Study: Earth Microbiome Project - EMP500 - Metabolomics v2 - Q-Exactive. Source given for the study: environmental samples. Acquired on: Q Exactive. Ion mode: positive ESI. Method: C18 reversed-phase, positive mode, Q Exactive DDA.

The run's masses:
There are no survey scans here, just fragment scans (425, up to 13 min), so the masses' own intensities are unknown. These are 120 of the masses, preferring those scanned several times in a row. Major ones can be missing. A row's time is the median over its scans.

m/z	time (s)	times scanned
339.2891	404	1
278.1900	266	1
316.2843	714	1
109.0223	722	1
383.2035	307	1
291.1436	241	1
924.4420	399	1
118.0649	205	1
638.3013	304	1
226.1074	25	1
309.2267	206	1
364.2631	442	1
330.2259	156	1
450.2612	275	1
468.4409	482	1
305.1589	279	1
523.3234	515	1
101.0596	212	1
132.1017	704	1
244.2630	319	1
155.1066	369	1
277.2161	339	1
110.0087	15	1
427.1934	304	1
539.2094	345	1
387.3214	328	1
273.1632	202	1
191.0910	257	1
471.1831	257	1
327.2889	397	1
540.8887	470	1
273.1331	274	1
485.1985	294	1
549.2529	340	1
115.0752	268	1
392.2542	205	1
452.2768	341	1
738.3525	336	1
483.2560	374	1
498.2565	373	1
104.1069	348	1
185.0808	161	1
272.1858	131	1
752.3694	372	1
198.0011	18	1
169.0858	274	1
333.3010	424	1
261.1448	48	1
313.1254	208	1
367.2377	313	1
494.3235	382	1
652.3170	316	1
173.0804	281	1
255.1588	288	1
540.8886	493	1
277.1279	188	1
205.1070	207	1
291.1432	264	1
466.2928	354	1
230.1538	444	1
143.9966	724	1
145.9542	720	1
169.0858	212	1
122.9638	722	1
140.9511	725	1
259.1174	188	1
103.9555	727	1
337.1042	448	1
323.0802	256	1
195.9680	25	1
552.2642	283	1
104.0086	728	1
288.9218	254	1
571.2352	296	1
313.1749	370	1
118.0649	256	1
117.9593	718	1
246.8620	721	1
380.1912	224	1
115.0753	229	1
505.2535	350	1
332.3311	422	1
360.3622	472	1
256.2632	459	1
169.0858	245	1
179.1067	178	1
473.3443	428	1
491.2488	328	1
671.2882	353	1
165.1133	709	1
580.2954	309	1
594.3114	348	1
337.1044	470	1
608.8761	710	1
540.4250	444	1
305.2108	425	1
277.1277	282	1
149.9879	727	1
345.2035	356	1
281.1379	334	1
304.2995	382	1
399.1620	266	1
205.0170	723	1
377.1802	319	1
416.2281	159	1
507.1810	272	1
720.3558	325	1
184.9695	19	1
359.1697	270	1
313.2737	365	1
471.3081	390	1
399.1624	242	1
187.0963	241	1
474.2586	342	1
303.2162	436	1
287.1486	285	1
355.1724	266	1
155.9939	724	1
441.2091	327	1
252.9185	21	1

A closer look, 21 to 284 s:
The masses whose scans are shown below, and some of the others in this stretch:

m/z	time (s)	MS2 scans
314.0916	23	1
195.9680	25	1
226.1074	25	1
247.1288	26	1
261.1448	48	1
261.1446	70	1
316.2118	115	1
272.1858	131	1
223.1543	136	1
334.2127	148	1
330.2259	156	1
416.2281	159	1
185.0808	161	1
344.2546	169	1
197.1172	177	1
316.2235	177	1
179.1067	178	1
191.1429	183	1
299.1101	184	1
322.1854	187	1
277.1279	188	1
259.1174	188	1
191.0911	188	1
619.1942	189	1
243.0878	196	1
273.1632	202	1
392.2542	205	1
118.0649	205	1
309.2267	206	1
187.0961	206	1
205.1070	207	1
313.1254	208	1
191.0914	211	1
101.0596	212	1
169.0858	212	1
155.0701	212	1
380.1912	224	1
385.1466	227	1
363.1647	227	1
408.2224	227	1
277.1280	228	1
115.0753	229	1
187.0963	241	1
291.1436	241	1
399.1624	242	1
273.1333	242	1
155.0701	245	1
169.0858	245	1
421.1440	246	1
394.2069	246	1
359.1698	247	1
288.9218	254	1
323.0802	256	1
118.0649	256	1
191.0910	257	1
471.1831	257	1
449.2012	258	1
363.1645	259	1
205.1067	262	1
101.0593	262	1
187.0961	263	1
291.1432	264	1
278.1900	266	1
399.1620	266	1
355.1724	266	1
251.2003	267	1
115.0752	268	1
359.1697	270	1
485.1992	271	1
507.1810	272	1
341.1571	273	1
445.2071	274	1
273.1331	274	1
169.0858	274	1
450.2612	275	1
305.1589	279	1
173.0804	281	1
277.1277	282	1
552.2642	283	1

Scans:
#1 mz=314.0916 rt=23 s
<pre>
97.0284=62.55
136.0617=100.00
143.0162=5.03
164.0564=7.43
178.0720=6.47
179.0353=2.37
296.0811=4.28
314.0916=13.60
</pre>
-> 5'-Deoxy-5'-(methylsulfinyl)adenosine, C11H15N5O4S, [M+H]+, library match (level 2). SMILES CS(=O)CC1OC(n2cnc3c(N)ncnc32)C(O)C1O.
Peaks: 97.0284 C5H5O2+; 136.0617 C5H6N5+ protonated adenine; 143.0162 C6H7O2S+; 164.0564 C6H6N5O+; 178.0720 C7H8N5O+; 314.0916 C11H16N5O4S+ (precursor)

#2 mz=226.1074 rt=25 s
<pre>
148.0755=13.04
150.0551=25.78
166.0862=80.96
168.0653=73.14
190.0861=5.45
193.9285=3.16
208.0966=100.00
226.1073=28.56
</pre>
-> C11H16NO4+; most likely C11H15NO4 as [M+H]+. No structure assigned.
Candidates for C11H15NO4 [M+H]+, with the chance of each: CCC1OCc2c(CO)cnc(CO)c2O1 0.17; CC(=O)CC(O)c1c(CO)cnc(C)c1O (in silico) 0.11; CC1(C)OCc2c(CO)cnc(CO)c2O1 0.03; something else 0.69
Peaks: 148.0755 C9H10NO+ loss of C2H6O3; 150.0551 C8H8NO2+ loss of C3H8O2; 166.0862 C9H12NO2+ loss of C2H4O2; 168.0653 C8H10NO3+ loss of C3H6O; 190.0861 C11H12NO2+ loss of 2 H2O; 208.0966 C11H14NO3+ loss of H2O; 226.1073 C11H16NO4+ (precursor)

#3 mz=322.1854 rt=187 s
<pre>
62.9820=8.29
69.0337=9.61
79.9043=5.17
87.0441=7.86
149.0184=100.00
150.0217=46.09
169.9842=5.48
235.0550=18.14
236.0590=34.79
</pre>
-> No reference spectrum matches. Formula: undetermined. By mass alone: 87.0441 C4H7O2+, 69.0337 C4H5O+.

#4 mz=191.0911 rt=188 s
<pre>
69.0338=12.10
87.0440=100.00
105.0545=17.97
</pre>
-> C8H15O5+; most likely C8H14O5 as [M+H]+. No structure assigned.
Candidates for C8H14O5 [M+H]+, with the chance of each: CC(O)CC(=O)OC(C)CC(=O)O 0.22; something else 0.78
Peaks: 69.0338 C4H5O+; 87.0440 C4H7O2+; 105.0545 C4H9O3+ loss of C4H6O2

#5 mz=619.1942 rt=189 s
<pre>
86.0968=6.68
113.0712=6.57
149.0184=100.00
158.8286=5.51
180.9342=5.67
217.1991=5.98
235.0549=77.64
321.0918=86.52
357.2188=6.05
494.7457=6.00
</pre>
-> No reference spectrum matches. Formula: undetermined. By mass alone: 113.0712 C5H9N2O+, 86.0968 C5H12N+.

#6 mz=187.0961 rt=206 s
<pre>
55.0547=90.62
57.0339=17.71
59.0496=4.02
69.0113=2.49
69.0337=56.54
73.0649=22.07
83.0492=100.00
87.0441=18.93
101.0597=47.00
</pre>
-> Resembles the [M+H]+ spectrum of 3,4-dimethoxy-5-hydroxybenzaldehyde (COC(=CO)C(=CCC=O)OC, m/z 173.0808); the precursor differs by +CH2. Likely C9H14O4, observed as [M+H]+. Probably one more CH2 (methylated form or homolog); the site is not known. The link is tentative.
Peaks: 55.0547 C4H7+; 57.0339 C3H5O+; 59.0496 C3H7O+; 69.0337 C4H5O+; 73.0649 C4H9O+; 83.0492 C5H7O+; 87.0441 C4H7O2+; 101.0597 C5H9O2+ loss of C4H6O2

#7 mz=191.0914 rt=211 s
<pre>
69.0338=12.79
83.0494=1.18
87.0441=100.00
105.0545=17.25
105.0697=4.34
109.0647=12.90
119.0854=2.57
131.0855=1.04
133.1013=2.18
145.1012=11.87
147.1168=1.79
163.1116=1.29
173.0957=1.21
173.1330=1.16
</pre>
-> C8H15O5+; most likely C8H14O5 as [M+H]+. No structure assigned.
Candidates for C8H14O5 [M+H]+, with the chance of each: CC(O)CC(=O)OC(C)CC(=O)O 0.21; something else 0.79
Peaks: 69.0338 C4H5O+; 87.0441 C4H7O2+; 105.0545 C4H9O3+ loss of C4H6O2; 109.0647 C7H9O+

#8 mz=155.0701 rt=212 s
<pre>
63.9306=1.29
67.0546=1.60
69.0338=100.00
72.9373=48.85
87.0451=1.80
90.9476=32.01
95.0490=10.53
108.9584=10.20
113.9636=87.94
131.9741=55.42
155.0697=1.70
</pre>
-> Tentative composition C8H11O3+. Possibly formed in the source. Some main peaks are unassigned, so the spectrum may be mixed.

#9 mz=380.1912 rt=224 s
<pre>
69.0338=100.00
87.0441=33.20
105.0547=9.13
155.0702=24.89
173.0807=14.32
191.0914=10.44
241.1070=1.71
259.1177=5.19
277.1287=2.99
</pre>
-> Likely CC(O)CC(=O)OC(C)CC(=O)OC(C)CC(=O)OC(C)CC(=O)O (C16H26O9, [M+NH4]+). Likely class: Carboxylic acids and derivatives.
Candidates for C16H26O9 [M+NH4]+, with the chance of each: CC(O)CC(=O)OC(C)CC(=O)OC(C)CC(=O)OC(C)CC(=O)O 0.78; something else 0.22
Peaks: 69.0338 C4H5O+; 87.0441 C4H7O2+; 105.0547 C4H9O3+; 155.0702 C8H11O3+; 173.0807 C8H13O4+; 191.0914 C8H15O5+; 259.1177 C12H19O6+

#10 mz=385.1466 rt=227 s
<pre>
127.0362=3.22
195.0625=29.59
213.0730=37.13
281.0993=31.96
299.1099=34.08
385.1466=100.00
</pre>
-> Comes out with scan 9, and the two masses fit one molecule, C16H26O9, as [M+NH4]+ there and [M+Na]+ here. Likely CC(O)CC(=O)OC(C)CC(=O)OC(C)CC(=O)OC(C)CC(=O)O (C16H26O9, [M+Na]+).
Candidates for C16H26O9 [M+Na]+, with the chance of each: CC(O)CC(=O)OC(C)CC(=O)OC(C)CC(=O)OC(C)CC(=O)O 0.78; something else 0.22
Peaks: 127.0362 C4H8NaO3+; 195.0625 C8H12NaO4+; 213.0730 C8H14NaO5+; 281.0993 C12H18NaO6+; 299.1099 C12H20NaO7+ loss of C4H6O2; 385.1466 C16H26NaO9+ (precursor)

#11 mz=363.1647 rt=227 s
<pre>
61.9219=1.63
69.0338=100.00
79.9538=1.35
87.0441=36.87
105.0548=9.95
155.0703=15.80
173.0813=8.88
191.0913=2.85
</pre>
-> Appears at about the same time as scan 9, and together they fit one molecule, C16H26O9, as [M+NH4]+ there and [M+H]+ here. The ion is then C16H27O9+.
Candidates for C16H26O9 [M+H]+, with the chance of each: CC(O)CC(=O)OC(C)CC(=O)OC(C)CC(=O)OC(C)CC(=O)O 0.62; something else 0.38
Peaks: 69.0338 C4H5O+; 87.0441 C4H7O2+; 105.0548 C4H9O3+; 155.0703 C8H11O3+; 173.0813 C8H13O4+

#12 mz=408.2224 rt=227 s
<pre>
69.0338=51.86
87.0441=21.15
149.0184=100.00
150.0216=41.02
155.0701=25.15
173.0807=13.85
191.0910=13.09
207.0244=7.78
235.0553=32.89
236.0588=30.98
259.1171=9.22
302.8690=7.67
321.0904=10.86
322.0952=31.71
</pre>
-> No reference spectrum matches. Formula: undetermined. By mass alone: 173.0807 C8H13O4+, 155.0701 C8H11O3+, 87.0441 C4H7O2+, 69.0338 C4H5O+.

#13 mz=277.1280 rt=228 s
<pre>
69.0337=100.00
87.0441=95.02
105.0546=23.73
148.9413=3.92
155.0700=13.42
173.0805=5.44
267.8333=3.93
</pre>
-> [M+H]+ of C12H20O7; a weak lead is 3R-[3R-(3R-Hydroxybutyryloxy)-butyryloxy)buteric acid, CC(O)CC(=O)OC(C)CC(=O)OC(C)CC(=O)O or something close to it.
Candidates for C12H20O7 [M+H]+, with the chance of each: 3R-[3R-(3R-Hydroxybutyryloxy)-butyryloxy)buteric acid, CC(O)CC(=O)OC(C)CC(=O)OC(C)CC(=O)O 0.44; something else 0.56
Peaks: 69.0337 C4H5O+; 87.0441 C4H7O2+; 105.0546 C4H9O3+; 155.0700 C8H11O3+; 173.0805 C8H13O4+

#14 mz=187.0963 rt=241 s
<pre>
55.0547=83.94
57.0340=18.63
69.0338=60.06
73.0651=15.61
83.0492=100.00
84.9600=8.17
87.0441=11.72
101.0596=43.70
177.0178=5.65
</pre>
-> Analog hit: 3,4-dimethoxy-5-hydroxybenzaldehyde | COC(=CO)C(=CCC=O)OC | [M+H]+ | delta +14.0157 | +CH2. That gives C9H14O4 ([M+H]+). The link is tentative.
Peaks: 55.0547 C4H7+; 57.0340 C3H5O+; 69.0338 C4H5O+; 73.0651 C4H9O+; 83.0492 C5H7O+; 87.0441 C4H7O2+; 101.0596 C5H9O2+ loss of C4H6O2

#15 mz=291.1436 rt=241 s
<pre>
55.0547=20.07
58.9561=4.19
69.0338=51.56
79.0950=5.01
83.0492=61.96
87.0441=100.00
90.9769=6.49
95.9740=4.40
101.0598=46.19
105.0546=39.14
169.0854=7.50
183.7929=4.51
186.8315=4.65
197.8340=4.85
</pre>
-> C13H23O7+; most likely C13H22O7 as [M+H]+. No structure assigned.
Peaks: 55.0547 C4H7+; 69.0338 C4H5O+; 83.0492 C5H7O+; 87.0441 C4H7O2+; 101.0598 C5H9O2+; 105.0546 C4H9O3+; 169.0854 C9H13O3+

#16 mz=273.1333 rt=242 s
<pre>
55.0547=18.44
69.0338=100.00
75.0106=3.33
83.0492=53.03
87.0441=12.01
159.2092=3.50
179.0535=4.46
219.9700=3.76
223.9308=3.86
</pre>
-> Comes out with scan 15, and the two masses fit one molecule, C13H22O7, as [M+H]+ there and [M+H-H2O]+ here. The ion is then C13H21O6+.
Candidates for C13H20O6 [M+H]+, with the chance of each: CC1CCC(=O)OC(C)CC(=O)OC(C)CC(=O)O1 (in silico) 0.15; CC1CC(=O)OC(CCCC2OC(=O)CC(C)O2)O1 0.11; CCC1CC(=O)OC(C)CC(=O)OC(C)CC(=O)O1 0.05; C=C(C)C(=O)OCC(CO)(CO)COC(=O)C(=C)C 0.04; something else 0.65
Peaks: 55.0547 C4H7+; 69.0338 C4H5O+; 83.0492 C5H7O+; 87.0441 C4H7O2+

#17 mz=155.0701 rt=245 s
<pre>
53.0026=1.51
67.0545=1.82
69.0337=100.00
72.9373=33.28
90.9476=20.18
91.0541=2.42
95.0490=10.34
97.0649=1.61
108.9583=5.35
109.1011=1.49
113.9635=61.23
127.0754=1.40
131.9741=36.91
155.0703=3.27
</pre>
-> Composition C8H11O3+; not identified further. This ion alone may not settle the call. Some main peaks are unassigned, so the spectrum may be mixed.

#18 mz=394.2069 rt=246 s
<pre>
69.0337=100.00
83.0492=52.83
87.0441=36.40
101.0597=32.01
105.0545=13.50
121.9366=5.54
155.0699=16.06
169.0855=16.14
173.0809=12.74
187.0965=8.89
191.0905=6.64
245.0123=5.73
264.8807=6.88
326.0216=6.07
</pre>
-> C17H32NO9+; most likely C17H28O9 as [M+NH4]+. No structure assigned.
Peaks: 69.0337 C4H5O+; 83.0492 C5H7O+; 87.0441 C4H7O2+; 101.0597 C5H9O2+; 105.0545 C4H9O3+; 155.0699 C8H11O3+; 169.0855 C9H13O3+; 173.0809 C8H13O4+; 187.0965 C9H15O4+; 191.0905 C8H15O5+

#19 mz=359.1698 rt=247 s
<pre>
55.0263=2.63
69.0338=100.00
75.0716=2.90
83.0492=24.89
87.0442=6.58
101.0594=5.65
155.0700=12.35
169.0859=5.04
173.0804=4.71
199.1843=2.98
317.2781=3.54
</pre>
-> Tentative composition C17H27O8+.
Peaks: 69.0338 C4H5O+; 83.0492 C5H7O+; 87.0442 C4H7O2+; 101.0594 C5H9O2+; 155.0700 C8H11O3+; 169.0859 C9H13O3+; 173.0804 C8H13O4+

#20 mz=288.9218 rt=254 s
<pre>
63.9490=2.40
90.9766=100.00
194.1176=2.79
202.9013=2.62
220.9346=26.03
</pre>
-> Likely inorganic or metal-containing ion.

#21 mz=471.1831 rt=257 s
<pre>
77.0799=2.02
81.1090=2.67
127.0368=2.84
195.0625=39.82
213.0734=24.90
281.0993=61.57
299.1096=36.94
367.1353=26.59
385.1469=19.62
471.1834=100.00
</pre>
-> Likely CC(O)CC(=O)OC(C)CC(=O)OC(C)CC(=O)OC(C)CC(=O)OC(C)CC(=O)O (C20H32O11, [M+Na]+).
Candidates for C20H32O11 [M+Na]+, with the chance of each: CC(O)CC(=O)OC(C)CC(=O)OC(C)CC(=O)OC(C)CC(=O)OC(C)CC(=O)O 0.78; something else 0.22
Peaks: 127.0368 C4H8NaO3+; 195.0625 C8H12NaO4+; 213.0734 C8H14NaO5+; 281.0993 C12H18NaO6+; 299.1096 C12H20NaO7+; 367.1353 C16H24NaO8+; 385.1469 C16H26NaO9+ loss of C4H6O2; 471.1834 C20H32NaO11+ (precursor)

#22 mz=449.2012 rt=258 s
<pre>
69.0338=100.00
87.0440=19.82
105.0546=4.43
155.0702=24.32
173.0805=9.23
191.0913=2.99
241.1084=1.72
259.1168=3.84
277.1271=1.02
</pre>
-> Appears at about the same time as scan 21, and together they fit one molecule, C20H32O11, as [M+Na]+ there and [M+H]+ here. That would make the ion C20H33O11+.
Peaks: 69.0338 C4H5O+; 87.0440 C4H7O2+; 105.0546 C4H9O3+; 155.0702 C8H11O3+; 173.0805 C8H13O4+

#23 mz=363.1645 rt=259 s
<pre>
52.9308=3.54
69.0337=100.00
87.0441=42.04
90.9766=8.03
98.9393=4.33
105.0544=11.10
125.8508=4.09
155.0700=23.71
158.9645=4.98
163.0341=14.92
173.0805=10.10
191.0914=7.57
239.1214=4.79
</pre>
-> [M+H]+ of C16H26O9; a weak lead is CC(O)CC(=O)OC(C)CC(=O)OC(C)CC(=O)OC(C)CC(=O)O or something close to it. Likely class: Carboxylic acids and derivatives.
Candidates for C16H26O9 [M+H]+, with the chance of each: CC(O)CC(=O)OC(C)CC(=O)OC(C)CC(=O)OC(C)CC(=O)O 0.41; something else 0.59
Peaks: 69.0337 C4H5O+; 87.0441 C4H7O2+; 105.0544 C4H9O3+; 155.0700 C8H11O3+; 173.0805 C8H13O4+; 191.0914 C8H15O5+

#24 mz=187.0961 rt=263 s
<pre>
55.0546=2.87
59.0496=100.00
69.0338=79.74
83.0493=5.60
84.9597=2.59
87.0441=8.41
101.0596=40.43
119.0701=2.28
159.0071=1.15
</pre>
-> Level 3: related to the [M+H]+ ion of Ethylene glycol diglycidyl ether, C(COCC1CO1)OCC1CO1, with +C (+12.0000 Da). Formula C9H14O4, [M+H]+. The formula is firmer than the structure.
Peaks: 55.0546 C4H7+; 59.0496 C3H7O+; 69.0338 C4H5O+; 83.0493 C5H7O+; 87.0441 C4H7O2+; 101.0596 C5H9O2+ loss of C4H6O2; 119.0701 C5H11O3+ loss of C4H4O

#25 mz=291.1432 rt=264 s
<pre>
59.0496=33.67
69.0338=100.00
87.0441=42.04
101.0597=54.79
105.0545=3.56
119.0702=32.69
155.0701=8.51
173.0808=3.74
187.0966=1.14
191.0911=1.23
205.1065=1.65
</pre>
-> C13H23O7+; most likely C13H22O7 as [M+H]+. No structure assigned. Likely class: Carboxylic acids and derivatives.
Candidates for C13H22O7 [M+H]+, with the chance of each: COC(=O)CC(C)OC(=O)CC(C)OC(=O)CC(C)O 0.37; 3-[3-(4-hydroxybutanoyloxy)pentanoyloxy]butanoic acid, CCC(CC(=O)OC(C)CC(=O)O)OC(=O)CCCO 0.04; something else 0.59
Peaks: 59.0496 C3H7O+; 69.0338 C4H5O+; 87.0441 C4H7O2+; 101.0597 C5H9O2+; 119.0702 C5H11O3+; 155.0701 C8H11O3+

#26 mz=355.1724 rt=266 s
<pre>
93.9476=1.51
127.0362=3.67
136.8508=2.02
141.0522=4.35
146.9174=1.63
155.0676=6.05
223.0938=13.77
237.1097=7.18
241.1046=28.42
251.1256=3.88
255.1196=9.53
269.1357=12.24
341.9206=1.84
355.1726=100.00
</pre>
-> C16H28NaO7+; most likely C16H28O7 as [M+Na]+. No structure assigned.
Peaks: 127.0362 C4H8NaO3+; 141.0522 C5H10NaO3+; 155.0676 C6H12NaO3+; 223.0938 C10H16NaO4+; 237.1097 C11H18NaO4+; 241.1046 C10H18NaO5+; 251.1256 C12H20NaO4+; 255.1196 C11H20NaO5+; 269.1357 C12H22NaO5+ loss of C4H6O2; 355.1726 C16H28NaO7+ (precursor)

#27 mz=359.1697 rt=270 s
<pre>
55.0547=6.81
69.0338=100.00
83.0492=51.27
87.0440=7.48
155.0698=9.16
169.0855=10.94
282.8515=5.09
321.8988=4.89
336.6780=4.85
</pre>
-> Tentative composition C17H27O8+.
Peaks: 55.0547 C4H7+; 69.0338 C4H5O+; 83.0492 C5H7O+; 87.0440 C4H7O2+; 155.0698 C8H11O3+; 169.0855 C9H13O3+

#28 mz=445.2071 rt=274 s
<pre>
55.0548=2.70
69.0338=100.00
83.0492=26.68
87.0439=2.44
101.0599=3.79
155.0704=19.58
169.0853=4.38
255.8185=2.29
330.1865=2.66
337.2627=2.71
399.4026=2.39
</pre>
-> Tentative composition C21H33O10+.
Peaks: 69.0338 C4H5O+; 83.0492 C5H7O+; 155.0704 C8H11O3+; 169.0853 C9H13O3+

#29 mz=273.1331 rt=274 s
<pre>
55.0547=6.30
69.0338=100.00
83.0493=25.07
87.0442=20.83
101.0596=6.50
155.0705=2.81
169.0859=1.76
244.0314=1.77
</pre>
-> C13H21O6+; most likely C13H20O6 as [M+H]+. No structure assigned.
Candidates for C13H20O6 [M+H]+, with the chance of each: CC1CCC(=O)OC(C)CC(=O)OC(C)CC(=O)O1 (in silico) 0.15; CC1CC(=O)OC(CCCC2OC(=O)CC(C)O2)O1 0.11; CCC1CC(=O)OC(C)CC(=O)OC(C)CC(=O)O1 0.05; C=C(C)C(=O)OCC(CO)(CO)COC(=O)C(=C)C 0.04; something else 0.65
Peaks: 55.0547 C4H7+; 69.0338 C4H5O+; 83.0493 C5H7O+; 87.0442 C4H7O2+; 101.0596 C5H9O2+

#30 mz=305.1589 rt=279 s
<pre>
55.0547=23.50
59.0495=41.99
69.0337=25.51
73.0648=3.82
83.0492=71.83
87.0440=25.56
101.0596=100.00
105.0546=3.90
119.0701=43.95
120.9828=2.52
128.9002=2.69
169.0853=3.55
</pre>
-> C14H25O7+; most likely C14H24O7 as [M+H]+. No structure assigned.
Peaks: 55.0547 C4H7+; 59.0495 C3H7O+; 69.0337 C4H5O+; 83.0492 C5H7O+; 87.0440 C4H7O2+; 101.0596 C5H9O2+; 119.0701 C5H11O3+

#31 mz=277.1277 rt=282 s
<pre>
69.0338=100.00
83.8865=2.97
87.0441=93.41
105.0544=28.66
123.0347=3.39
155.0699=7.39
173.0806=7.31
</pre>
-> [M+H]+ of C12H20O7; a weak lead is 3R-[3R-(3R-Hydroxybutyryloxy)-butyryloxy)buteric acid, CC(O)CC(=O)OC(C)CC(=O)OC(C)CC(=O)O or something close to it. Likely class: Carboxylic acids and derivatives.
Candidates for C12H20O7 [M+H]+, with the chance of each: 3R-[3R-(3R-Hydroxybutyryloxy)-butyryloxy)buteric acid, CC(O)CC(=O)OC(C)CC(=O)OC(C)CC(=O)O 0.44; something else 0.56
Peaks: 69.0338 C4H5O+; 87.0441 C4H7O2+; 105.0544 C4H9O3+; 155.0699 C8H11O3+; 173.0806 C8H13O4+

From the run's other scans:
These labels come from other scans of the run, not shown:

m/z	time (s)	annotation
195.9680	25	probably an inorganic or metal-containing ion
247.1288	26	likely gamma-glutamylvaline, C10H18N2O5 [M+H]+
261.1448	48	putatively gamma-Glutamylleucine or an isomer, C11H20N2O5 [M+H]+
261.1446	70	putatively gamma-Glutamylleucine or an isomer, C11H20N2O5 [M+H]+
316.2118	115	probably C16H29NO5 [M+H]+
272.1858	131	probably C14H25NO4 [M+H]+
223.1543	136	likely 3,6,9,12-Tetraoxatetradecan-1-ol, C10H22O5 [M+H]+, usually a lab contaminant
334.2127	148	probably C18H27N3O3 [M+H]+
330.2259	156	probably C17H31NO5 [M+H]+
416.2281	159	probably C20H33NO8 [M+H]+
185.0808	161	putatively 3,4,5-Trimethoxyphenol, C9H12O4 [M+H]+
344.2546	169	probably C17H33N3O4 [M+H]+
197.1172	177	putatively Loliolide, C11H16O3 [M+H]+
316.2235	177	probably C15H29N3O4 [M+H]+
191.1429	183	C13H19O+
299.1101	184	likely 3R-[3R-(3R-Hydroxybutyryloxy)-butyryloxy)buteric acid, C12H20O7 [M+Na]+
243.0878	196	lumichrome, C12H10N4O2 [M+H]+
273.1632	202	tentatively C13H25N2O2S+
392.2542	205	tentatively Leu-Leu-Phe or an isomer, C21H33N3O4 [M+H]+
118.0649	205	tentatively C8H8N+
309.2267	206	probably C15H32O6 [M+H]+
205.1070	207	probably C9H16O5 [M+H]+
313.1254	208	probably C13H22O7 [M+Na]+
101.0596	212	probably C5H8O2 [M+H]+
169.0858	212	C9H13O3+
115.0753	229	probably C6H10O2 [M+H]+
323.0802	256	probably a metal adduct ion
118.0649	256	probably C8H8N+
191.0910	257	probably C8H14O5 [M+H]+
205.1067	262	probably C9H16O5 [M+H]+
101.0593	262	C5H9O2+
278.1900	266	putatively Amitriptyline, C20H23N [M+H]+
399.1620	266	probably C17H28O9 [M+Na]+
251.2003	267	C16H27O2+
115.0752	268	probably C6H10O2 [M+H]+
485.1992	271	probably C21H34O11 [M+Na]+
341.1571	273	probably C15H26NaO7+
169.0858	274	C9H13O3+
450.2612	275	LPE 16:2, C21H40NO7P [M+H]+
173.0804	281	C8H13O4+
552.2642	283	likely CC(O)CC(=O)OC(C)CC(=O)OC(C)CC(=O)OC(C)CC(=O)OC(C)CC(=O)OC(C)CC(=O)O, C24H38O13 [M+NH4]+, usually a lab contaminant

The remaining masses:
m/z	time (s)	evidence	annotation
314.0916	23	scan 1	putatively 5'-Deoxy-5'-(methylsulfinyl)adenosine, C11H15N5O4S [M+H]+
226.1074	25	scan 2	probably C11H15NO4 [M+H]+
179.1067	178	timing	probably [M+H-H2O]+ of the molecule that gives 197.1172 (putatively Loliolide)
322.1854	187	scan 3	no label
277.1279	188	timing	probably [M+H]+ of the molecule that gives 299.1101 (C12H20O7)
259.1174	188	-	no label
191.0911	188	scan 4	probably C8H14O5 [M+H]+
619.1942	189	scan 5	no label
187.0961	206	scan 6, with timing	probably [M+H-H2O]+ of the molecule that gives 205.1070 (C9H16O5)
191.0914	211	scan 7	probably C8H14O5 [M+H]+
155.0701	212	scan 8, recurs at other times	tentatively C8H11O3+ (the spectrum may be mixed) (perhaps background, or a peak's tail)
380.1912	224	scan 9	likely CC(O)CC(=O)OC(C)CC(=O)OC(C)CC(=O)OC(C)CC(=O)O, C16H26O9 [M+NH4]+
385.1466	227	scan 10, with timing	probably [M+Na]+ of the molecule that gives 380.1912 (C16H26O9)
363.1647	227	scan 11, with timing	probably [M+H]+ of the molecule that gives 380.1912 (C16H26O9)
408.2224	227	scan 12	no label
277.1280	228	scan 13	tentatively 3R-[3R-(3R-Hydroxybutyryloxy)-butyryloxy)buteric acid or an isomer, C12H20O7 [M+H]+
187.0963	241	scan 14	probably C9H14O4 [M+H]+
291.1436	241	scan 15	probably C13H22O7 [M+H]+
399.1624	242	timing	probably [M+Na]+ of the molecule that gives 394.2069 (C17H28O9)
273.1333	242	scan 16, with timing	probably [M+H-H2O]+ of the molecule that gives 291.1436 (C13H22O7)
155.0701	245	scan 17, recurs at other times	probably C8H11O3+ (the spectrum may be mixed) (perhaps background, or a peak's tail)
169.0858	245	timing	probably [M+H-H2O]+ of the molecule that gives 187.0963 (C9H14O4)
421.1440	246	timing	probably [M+2Na-H]+ of the molecule that gives 394.2069 (C17H28O9)
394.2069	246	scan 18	probably C17H28O9 [M+NH4]+
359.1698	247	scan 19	tentatively C17H27O8+
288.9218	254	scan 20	probably an inorganic or metal-containing ion
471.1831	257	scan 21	likely CC(O)CC(=O)OC(C)CC(=O)OC(C)CC(=O)OC(C)CC(=O)OC(C)CC(=O)O, C20H32O11 [M+Na]+
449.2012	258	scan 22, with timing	probably [M+H]+ of the molecule that gives 471.1831 (C20H32O11)
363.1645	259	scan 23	tentatively CC(O)CC(=O)OC(C)CC(=O)OC(C)CC(=O)OC(C)CC(=O)O or an isomer, C16H26O9 [M+H]+
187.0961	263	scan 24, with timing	probably [M+H-H2O]+ of the molecule that gives 205.1067 (C9H16O5)
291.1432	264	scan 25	probably C13H22O7 [M+H]+
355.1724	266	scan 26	probably C16H28O7 [M+Na]+
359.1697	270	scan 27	tentatively C17H27O8+
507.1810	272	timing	probably [M+2Na-H]+ of the molecule that gives 485.1992 (C21H34O11)
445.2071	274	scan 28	tentatively C21H33O10+
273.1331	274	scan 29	probably C13H20O6 [M+H]+
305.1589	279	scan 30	probably C14H24O7 [M+H]+
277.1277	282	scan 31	tentatively 3R-[3R-(3R-Hydroxybutyryloxy)-butyryloxy)buteric acid or an isomer, C12H20O7 [M+H]+

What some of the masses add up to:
- At 177 s, 2 masses probably come from one molecule, putatively Loliolide (C11H16O3): 197.1172 [M+H]+ and 179.1067 [M+H-H2O]+.
- At 184 s, 2 masses probably come from one molecule, likely 3R-[3R-(3R-Hydroxybutyryloxy)-butyryloxy)buteric acid (C12H20O7): 299.1101 [M+Na]+ and 277.1279 [M+H]+.
- At 207 s, 2 masses probably come from one molecule, C9H16O5: 205.1070 [M+H]+ and 187.0961 [M+H-H2O]+.
- At 224 s, 3 masses probably come from one molecule, likely CC(O)CC(=O)OC(C)CC(=O)OC(C)CC(=O)OC(C)CC(=O)O (C16H26O9): 380.1912 [M+NH4]+, 363.1647 [M+H]+ and 385.1466 [M+Na]+.
- At 241 s, 2 masses probably come from one molecule, C9H14O4: 187.0963 [M+H]+ and 169.0858 [M+H-H2O]+.
- At 241 s, 2 masses probably come from one molecule, C13H22O7: 291.1436 [M+H]+ and 273.1333 [M+H-H2O]+.
- At 246 s, 3 masses probably come from one molecule, C17H28O9: 394.2069 [M+NH4]+, 399.1624 [M+Na]+ and 421.1440 [M+2Na-H]+.
- At 257 s, 2 masses probably come from one molecule, likely CC(O)CC(=O)OC(C)CC(=O)OC(C)CC(=O)OC(C)CC(=O)OC(C)CC(=O)O (C20H32O11): 471.1831 [M+Na]+ and 449.2012 [M+H]+.
- At 262 s, 2 masses probably come from one molecule, C9H16O5: 205.1067 [M+H]+ and 187.0961 [M+H-H2O]+.
- At 271 s, 2 masses probably come from one molecule, C21H34O11: 485.1992 [M+Na]+ and 507.1810 [M+2Na-H]+.